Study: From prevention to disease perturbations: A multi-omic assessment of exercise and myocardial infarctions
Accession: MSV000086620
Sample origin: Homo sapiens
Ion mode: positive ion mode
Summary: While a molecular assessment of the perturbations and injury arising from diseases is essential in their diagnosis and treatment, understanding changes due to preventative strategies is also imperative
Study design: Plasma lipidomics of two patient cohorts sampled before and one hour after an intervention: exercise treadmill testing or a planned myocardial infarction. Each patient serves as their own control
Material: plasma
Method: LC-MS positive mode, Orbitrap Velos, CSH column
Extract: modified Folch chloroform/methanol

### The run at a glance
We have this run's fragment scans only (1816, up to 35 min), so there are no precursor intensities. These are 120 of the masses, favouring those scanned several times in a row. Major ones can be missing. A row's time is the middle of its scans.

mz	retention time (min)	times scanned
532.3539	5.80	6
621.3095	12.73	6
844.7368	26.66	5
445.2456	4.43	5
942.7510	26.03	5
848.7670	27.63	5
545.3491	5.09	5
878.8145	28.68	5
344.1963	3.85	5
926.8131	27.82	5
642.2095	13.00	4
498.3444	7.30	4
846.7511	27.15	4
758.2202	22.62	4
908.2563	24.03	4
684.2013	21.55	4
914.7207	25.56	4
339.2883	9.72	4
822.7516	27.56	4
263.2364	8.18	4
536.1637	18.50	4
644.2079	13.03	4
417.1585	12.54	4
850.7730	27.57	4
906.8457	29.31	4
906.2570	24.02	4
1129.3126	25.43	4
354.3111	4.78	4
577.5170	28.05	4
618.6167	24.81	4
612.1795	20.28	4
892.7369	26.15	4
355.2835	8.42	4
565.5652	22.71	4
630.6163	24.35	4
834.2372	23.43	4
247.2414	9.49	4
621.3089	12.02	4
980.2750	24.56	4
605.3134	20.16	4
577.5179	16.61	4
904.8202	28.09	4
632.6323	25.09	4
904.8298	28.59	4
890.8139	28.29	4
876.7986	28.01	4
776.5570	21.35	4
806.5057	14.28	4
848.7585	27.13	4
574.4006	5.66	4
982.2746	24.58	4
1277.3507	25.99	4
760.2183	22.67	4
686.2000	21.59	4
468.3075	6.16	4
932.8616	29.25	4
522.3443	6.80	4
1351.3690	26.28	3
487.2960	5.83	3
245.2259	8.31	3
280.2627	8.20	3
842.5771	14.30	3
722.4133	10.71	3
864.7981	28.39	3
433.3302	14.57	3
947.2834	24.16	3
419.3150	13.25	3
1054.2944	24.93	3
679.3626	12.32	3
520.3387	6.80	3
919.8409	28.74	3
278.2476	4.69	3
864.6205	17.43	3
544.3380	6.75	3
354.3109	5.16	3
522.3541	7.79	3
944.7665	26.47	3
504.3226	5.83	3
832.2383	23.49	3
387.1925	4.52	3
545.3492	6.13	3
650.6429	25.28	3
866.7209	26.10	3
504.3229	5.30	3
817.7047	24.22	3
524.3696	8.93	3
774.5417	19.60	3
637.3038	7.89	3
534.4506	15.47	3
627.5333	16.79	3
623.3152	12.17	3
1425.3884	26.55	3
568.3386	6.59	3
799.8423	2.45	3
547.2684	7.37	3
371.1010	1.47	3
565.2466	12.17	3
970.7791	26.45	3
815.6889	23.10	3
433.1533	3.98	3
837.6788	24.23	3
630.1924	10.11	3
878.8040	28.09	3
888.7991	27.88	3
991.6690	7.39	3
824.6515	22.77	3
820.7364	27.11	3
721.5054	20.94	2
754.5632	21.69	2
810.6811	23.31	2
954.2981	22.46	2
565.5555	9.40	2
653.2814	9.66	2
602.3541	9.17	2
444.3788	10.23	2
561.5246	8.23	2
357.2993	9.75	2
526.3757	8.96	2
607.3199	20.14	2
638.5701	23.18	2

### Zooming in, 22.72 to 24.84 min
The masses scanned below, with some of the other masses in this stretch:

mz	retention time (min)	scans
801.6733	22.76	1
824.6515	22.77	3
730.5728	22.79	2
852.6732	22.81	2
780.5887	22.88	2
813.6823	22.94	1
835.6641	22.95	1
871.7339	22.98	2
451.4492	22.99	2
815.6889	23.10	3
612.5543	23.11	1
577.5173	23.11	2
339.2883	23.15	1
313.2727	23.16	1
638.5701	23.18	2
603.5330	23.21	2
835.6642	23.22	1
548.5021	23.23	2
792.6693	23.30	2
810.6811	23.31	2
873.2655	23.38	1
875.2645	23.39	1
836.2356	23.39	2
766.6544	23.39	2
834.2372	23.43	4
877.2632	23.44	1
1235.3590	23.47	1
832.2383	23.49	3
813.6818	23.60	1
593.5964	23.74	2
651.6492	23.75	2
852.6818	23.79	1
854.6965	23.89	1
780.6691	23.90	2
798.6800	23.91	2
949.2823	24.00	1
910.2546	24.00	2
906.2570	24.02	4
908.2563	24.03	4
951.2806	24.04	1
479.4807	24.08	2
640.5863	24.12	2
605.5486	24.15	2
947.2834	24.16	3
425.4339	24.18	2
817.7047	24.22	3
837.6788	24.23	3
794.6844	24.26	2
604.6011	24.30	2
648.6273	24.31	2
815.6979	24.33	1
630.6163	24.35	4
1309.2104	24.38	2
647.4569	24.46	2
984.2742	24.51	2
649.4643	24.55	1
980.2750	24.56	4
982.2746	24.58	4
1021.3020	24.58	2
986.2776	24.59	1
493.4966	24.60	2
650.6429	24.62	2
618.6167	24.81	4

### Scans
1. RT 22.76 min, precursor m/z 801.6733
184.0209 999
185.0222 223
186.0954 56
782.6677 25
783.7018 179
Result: Ion formula probably C46H92N2O6P+. The selected precursor is its M+2 isotope peak.

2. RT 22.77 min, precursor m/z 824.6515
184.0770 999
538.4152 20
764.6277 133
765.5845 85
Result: Ion formula probably C48H91NO7P+.

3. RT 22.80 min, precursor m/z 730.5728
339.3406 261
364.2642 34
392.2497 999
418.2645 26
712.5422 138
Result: A weak lead: PE 36:0, C41H82NO8P, [M+H-H2O]+.
Peaks:
- 712.5422 C41H77O7P+•

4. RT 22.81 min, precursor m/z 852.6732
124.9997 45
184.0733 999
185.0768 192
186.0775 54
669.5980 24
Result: Likely the lipid PC O-42:5 (C50H92NO7P, [M+H]+). The selected precursor is its M+2 isotope peak.

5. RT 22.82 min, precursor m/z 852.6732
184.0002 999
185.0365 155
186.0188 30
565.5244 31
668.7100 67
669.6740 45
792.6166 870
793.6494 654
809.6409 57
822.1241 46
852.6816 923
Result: Ion formula probably C50H93NO7P+. The selected precursor is its M+2 isotope peak.

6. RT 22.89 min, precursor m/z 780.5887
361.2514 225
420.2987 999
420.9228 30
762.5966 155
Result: Ion formula probably C45H83NO7P+. A better scan would help confirm this.

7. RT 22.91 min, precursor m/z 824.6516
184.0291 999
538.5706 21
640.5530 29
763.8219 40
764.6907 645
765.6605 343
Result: Ion formula probably C48H91NO7P+. A better scan would help confirm this.
Peaks:
- 184.0291 C8H9O3P+•

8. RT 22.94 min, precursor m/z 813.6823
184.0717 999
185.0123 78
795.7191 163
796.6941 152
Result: Ion formula probably C47H94N2O6P+.

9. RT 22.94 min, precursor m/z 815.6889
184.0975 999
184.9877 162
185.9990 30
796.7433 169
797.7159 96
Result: Likely the lipid SM 42:2;O2 (C47H93N2O6P, [M+H]+). The selected precursor is its M+2 isotope peak.

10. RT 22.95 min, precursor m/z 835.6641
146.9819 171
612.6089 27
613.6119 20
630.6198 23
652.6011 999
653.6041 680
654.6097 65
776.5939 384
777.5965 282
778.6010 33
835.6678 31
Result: Lipid SM 42:2;O2 (C47H93N2O6P, [M+Na]+); chains and positions are not fixed.
Peaks:
- 146.9819 C2H5NaO4P+
- 776.5939 C44H84NNaO6P+ loss of C3H9N
- 835.6678 C47H93N2NaO6P+ (precursor)

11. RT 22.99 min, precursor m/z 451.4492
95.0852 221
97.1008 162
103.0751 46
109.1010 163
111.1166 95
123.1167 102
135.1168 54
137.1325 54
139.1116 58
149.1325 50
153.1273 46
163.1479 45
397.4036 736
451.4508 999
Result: Ion formula probably C30H59O2+. Another ion of the same compound would help confirm this.
Peaks:
- 95.0852 C7H11+
- 97.1008 C7H13+
- 103.0751 C5H11O2+
- 109.1010 C8H13+
- 111.1166 C8H15+
- 123.1167 C9H15+
- 135.1168 C10H15+
- 137.1325 C10H17+
- 139.1116 C9H15O+
- 149.1325 C11H17+
- 153.1273 C10H17O+
- 163.1479 C12H19+
- 397.4036 C26H53O2+ loss of C4H6
- 451.4508 C30H59O2+ (precursor)

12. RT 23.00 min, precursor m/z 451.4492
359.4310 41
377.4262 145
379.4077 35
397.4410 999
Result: Ion formula probably C30H59O2+. Another ion of the same compound would help confirm this.
Peaks:
- 397.4410 C27H57O+ loss of C3H2O

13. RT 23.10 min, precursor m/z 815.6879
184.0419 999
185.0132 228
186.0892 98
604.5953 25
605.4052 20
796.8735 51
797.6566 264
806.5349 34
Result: Ion formula probably C47H94N2O6P+. The selected precursor is its M+2 isotope peak.

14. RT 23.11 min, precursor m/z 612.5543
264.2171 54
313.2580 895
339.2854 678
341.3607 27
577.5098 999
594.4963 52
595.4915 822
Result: Ion formula C37H74NO5+; adduct and structure open.

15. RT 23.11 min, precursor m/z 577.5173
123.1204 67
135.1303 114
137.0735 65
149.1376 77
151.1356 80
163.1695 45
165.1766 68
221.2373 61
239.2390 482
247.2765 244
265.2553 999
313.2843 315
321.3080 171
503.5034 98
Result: Ion formula probably C37H69O4+.

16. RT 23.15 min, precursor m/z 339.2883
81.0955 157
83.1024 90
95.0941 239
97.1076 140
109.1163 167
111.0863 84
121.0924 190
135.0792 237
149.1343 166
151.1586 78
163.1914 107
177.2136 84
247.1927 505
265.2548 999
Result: Ion formula probably C21H39O3+. May be an in-source fragment. Some main peaks are unassigned, so the spectrum may be mixed.

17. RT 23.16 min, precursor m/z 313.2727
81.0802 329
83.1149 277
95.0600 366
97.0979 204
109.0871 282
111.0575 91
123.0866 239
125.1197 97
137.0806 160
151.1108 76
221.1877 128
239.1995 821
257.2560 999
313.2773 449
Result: Ion formula probably C19H37O3+. Some main peaks are unassigned, so the spectrum may be mixed.

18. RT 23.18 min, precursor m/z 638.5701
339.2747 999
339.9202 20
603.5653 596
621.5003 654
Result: Ion formula probably C39H76NO5+. A better scan would help confirm this. Some main peaks are unassigned, so the spectrum may be mixed.

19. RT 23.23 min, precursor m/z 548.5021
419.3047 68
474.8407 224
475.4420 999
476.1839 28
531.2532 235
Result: Ion formula C35H66NO3+; adduct and structure open. A better scan would help confirm this.

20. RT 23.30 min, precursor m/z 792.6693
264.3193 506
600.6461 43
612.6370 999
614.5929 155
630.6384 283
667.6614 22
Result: Ion formula C48H90NO7+; adduct and structure open. A better scan would help confirm this.

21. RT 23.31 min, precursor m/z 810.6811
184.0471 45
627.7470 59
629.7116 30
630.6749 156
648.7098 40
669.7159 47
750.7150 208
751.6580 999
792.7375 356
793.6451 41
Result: Ion formula C48H92NO8+; adduct and structure open. A better scan would help confirm this. Some main peaks are unassigned, so the spectrum may be mixed.

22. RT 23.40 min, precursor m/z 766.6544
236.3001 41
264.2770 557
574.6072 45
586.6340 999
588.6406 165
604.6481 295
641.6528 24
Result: Ion formula C46H88NO7+; adduct and structure open. A better scan would help confirm this.

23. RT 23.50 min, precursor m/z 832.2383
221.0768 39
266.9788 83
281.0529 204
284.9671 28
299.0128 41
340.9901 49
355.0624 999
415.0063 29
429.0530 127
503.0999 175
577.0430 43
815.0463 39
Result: Reads as siloxane background ion. A better scan would help confirm this.

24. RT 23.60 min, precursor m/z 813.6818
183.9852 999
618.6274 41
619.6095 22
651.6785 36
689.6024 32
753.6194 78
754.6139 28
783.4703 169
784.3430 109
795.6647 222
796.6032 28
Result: Ion formula probably C47H94N2O6P+. A better scan would help confirm this. Some main peaks are unassigned, so the spectrum may be mixed.

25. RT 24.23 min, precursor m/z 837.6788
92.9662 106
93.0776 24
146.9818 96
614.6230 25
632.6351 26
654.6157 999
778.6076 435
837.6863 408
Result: Likely the lipid SM 42:1;O2 (C47H95N2O6P, [M+Na]+).
Peaks:
- 146.9818 C2H5NaO4P+
- 778.6076 C44H86NNaO6P+ loss of C3H9N
- 837.6863 C47H95N2NaO6P+ (precursor)

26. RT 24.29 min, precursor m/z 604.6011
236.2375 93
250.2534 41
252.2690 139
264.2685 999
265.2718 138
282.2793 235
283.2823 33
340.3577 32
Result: ceramide; Cer 18:1;O2/22:0; C40H79NO3; [M+H-H2O]+.
Peaks:
- 236.2375 C16H30N+
- 250.2534 C17H32N+
- 252.2690 C17H34N+
- 264.2685 C18H34N+
- 282.2793 C18H36NO+

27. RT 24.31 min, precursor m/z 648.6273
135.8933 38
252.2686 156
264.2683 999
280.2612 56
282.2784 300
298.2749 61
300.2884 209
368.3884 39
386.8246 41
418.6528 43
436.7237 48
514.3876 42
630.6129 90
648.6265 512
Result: The fragments point to ceramide: Cer 18:1;O2/24:1, C42H81NO3, [M+H]+.
Peaks:
- 252.2686 C17H34N+
- 264.2683 C18H34N+
- 282.2784 C18H36NO+
- 298.2749 C18H36NO2+
- 300.2884 C18H38NO2+
- 648.6265 C42H82NO3+ (precursor)

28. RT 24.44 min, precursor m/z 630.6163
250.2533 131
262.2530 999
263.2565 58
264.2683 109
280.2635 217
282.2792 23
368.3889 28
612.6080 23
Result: Appears at about the same time as scan 27, and the two masses fit one molecule, C42H81NO3, as [M+H]+ there and [M+H-H2O]+ here. The ion is then C42H80NO2+.
Peaks:
- 250.2533 C17H32N+
- 262.2530 C18H32N+
- 264.2683 C18H34N+
- 280.2635 C18H34NO+

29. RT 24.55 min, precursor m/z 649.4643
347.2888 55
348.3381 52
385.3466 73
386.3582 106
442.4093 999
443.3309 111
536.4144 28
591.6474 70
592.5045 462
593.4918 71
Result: Ion formula probably C42H64O3P+. The selected precursor is its M+2 isotope peak.

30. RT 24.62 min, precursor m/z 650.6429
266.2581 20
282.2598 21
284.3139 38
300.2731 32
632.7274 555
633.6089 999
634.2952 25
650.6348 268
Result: Ion formula C42H84NO3+; adduct and structure open. A better scan would help confirm this.

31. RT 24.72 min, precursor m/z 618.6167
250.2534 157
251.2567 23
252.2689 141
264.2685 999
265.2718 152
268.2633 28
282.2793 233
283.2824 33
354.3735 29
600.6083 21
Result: [M+H-H2O]+ of Cer 18:1;O2/23:0, C41H81NO3 (rule-based lipid annotation).
Peaks:
- 250.2534 C17H32N+
- 252.2689 C17H34N+
- 264.2685 C18H34N+
- 282.2793 C18H36NO+

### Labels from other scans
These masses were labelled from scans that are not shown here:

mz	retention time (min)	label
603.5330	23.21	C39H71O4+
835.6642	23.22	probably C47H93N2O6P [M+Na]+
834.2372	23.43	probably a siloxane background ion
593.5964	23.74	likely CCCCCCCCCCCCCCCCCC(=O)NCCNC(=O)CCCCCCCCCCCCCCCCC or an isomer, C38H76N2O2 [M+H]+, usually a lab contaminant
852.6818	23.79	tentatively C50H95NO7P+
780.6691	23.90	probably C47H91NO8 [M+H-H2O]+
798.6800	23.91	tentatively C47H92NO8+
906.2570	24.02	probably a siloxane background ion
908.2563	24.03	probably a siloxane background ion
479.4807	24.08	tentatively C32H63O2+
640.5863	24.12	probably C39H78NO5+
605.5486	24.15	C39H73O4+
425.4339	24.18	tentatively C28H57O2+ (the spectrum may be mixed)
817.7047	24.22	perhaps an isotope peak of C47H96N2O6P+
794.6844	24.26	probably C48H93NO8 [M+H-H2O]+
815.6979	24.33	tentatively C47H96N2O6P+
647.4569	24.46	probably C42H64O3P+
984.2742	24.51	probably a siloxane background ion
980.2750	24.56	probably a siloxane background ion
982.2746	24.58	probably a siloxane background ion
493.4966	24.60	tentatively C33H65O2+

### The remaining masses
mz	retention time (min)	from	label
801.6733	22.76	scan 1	perhaps an isotope peak of C46H92N2O6P+
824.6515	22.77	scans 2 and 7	tentatively C48H91NO7P+
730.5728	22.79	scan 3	tentatively PE 36:0, C41H82NO8P [M+H-H2O]+
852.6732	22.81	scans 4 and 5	perhaps an isotope peak of C50H93NO7P+
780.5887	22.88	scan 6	tentatively C45H83NO7P+
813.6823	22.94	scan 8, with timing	probably [M+H]+ of the molecule that gives 835.6641 (SM 42:2;O2)
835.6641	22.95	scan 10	SM 42:2;O2, C47H93N2O6P [M+Na]+
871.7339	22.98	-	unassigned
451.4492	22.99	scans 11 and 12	tentatively C30H59O2+
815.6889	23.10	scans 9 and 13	perhaps an isotope peak of C47H94N2O6P+
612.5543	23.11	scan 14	probably C37H74NO5+
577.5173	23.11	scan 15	tentatively C37H69O4+
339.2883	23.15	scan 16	tentatively C21H39O3+ (the spectrum may be mixed)
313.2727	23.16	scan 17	tentatively C19H37O3+ (the spectrum may be mixed)
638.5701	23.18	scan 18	tentatively C39H76NO5+ (the spectrum may be mixed)
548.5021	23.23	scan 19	probably C35H66NO3+
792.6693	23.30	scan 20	probably C48H90NO7+
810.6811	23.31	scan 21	probably C48H92NO8+ (the spectrum may be mixed)
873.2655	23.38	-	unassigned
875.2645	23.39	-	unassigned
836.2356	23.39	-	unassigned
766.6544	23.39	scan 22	probably C46H88NO7+
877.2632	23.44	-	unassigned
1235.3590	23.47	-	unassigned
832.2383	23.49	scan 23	probably a siloxane background ion
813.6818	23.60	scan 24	tentatively C47H94N2O6P+ (the spectrum may be mixed)
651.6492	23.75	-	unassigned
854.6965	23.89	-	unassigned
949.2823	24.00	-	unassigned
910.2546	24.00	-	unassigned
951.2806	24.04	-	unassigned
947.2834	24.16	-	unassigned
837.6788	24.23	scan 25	likely SM 42:1;O2, C47H95N2O6P [M+Na]+
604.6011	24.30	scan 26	Cer 18:1;O2/22:0, C40H79NO3 [M+H-H2O]+
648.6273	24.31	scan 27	Cer 18:1;O2/24:1, C42H81NO3 [M+H]+
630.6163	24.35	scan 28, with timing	probably [M+H-H2O]+ of the molecule that gives 648.6273 (Cer 18:1;O2/24:1)
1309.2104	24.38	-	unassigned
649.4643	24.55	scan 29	perhaps an isotope peak of C42H64O3P+
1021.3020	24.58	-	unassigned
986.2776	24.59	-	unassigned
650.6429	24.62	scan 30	probably C42H84NO3+
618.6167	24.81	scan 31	Cer 18:1;O2/23:0, C41H81NO3 [M+H-H2O]+

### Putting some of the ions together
- At 22.95 min, 2 masses probably come from one molecule, SM 42:2;O2 (C47H93N2O6P): 835.6641 [M+Na]+ and 813.6823 [M+H]+.
- At 24.31 min, 2 masses probably come from one molecule, Cer 18:1;O2/24:1 (C42H81NO3): 648.6273 [M+H]+ and 630.6163 [M+H-H2O]+.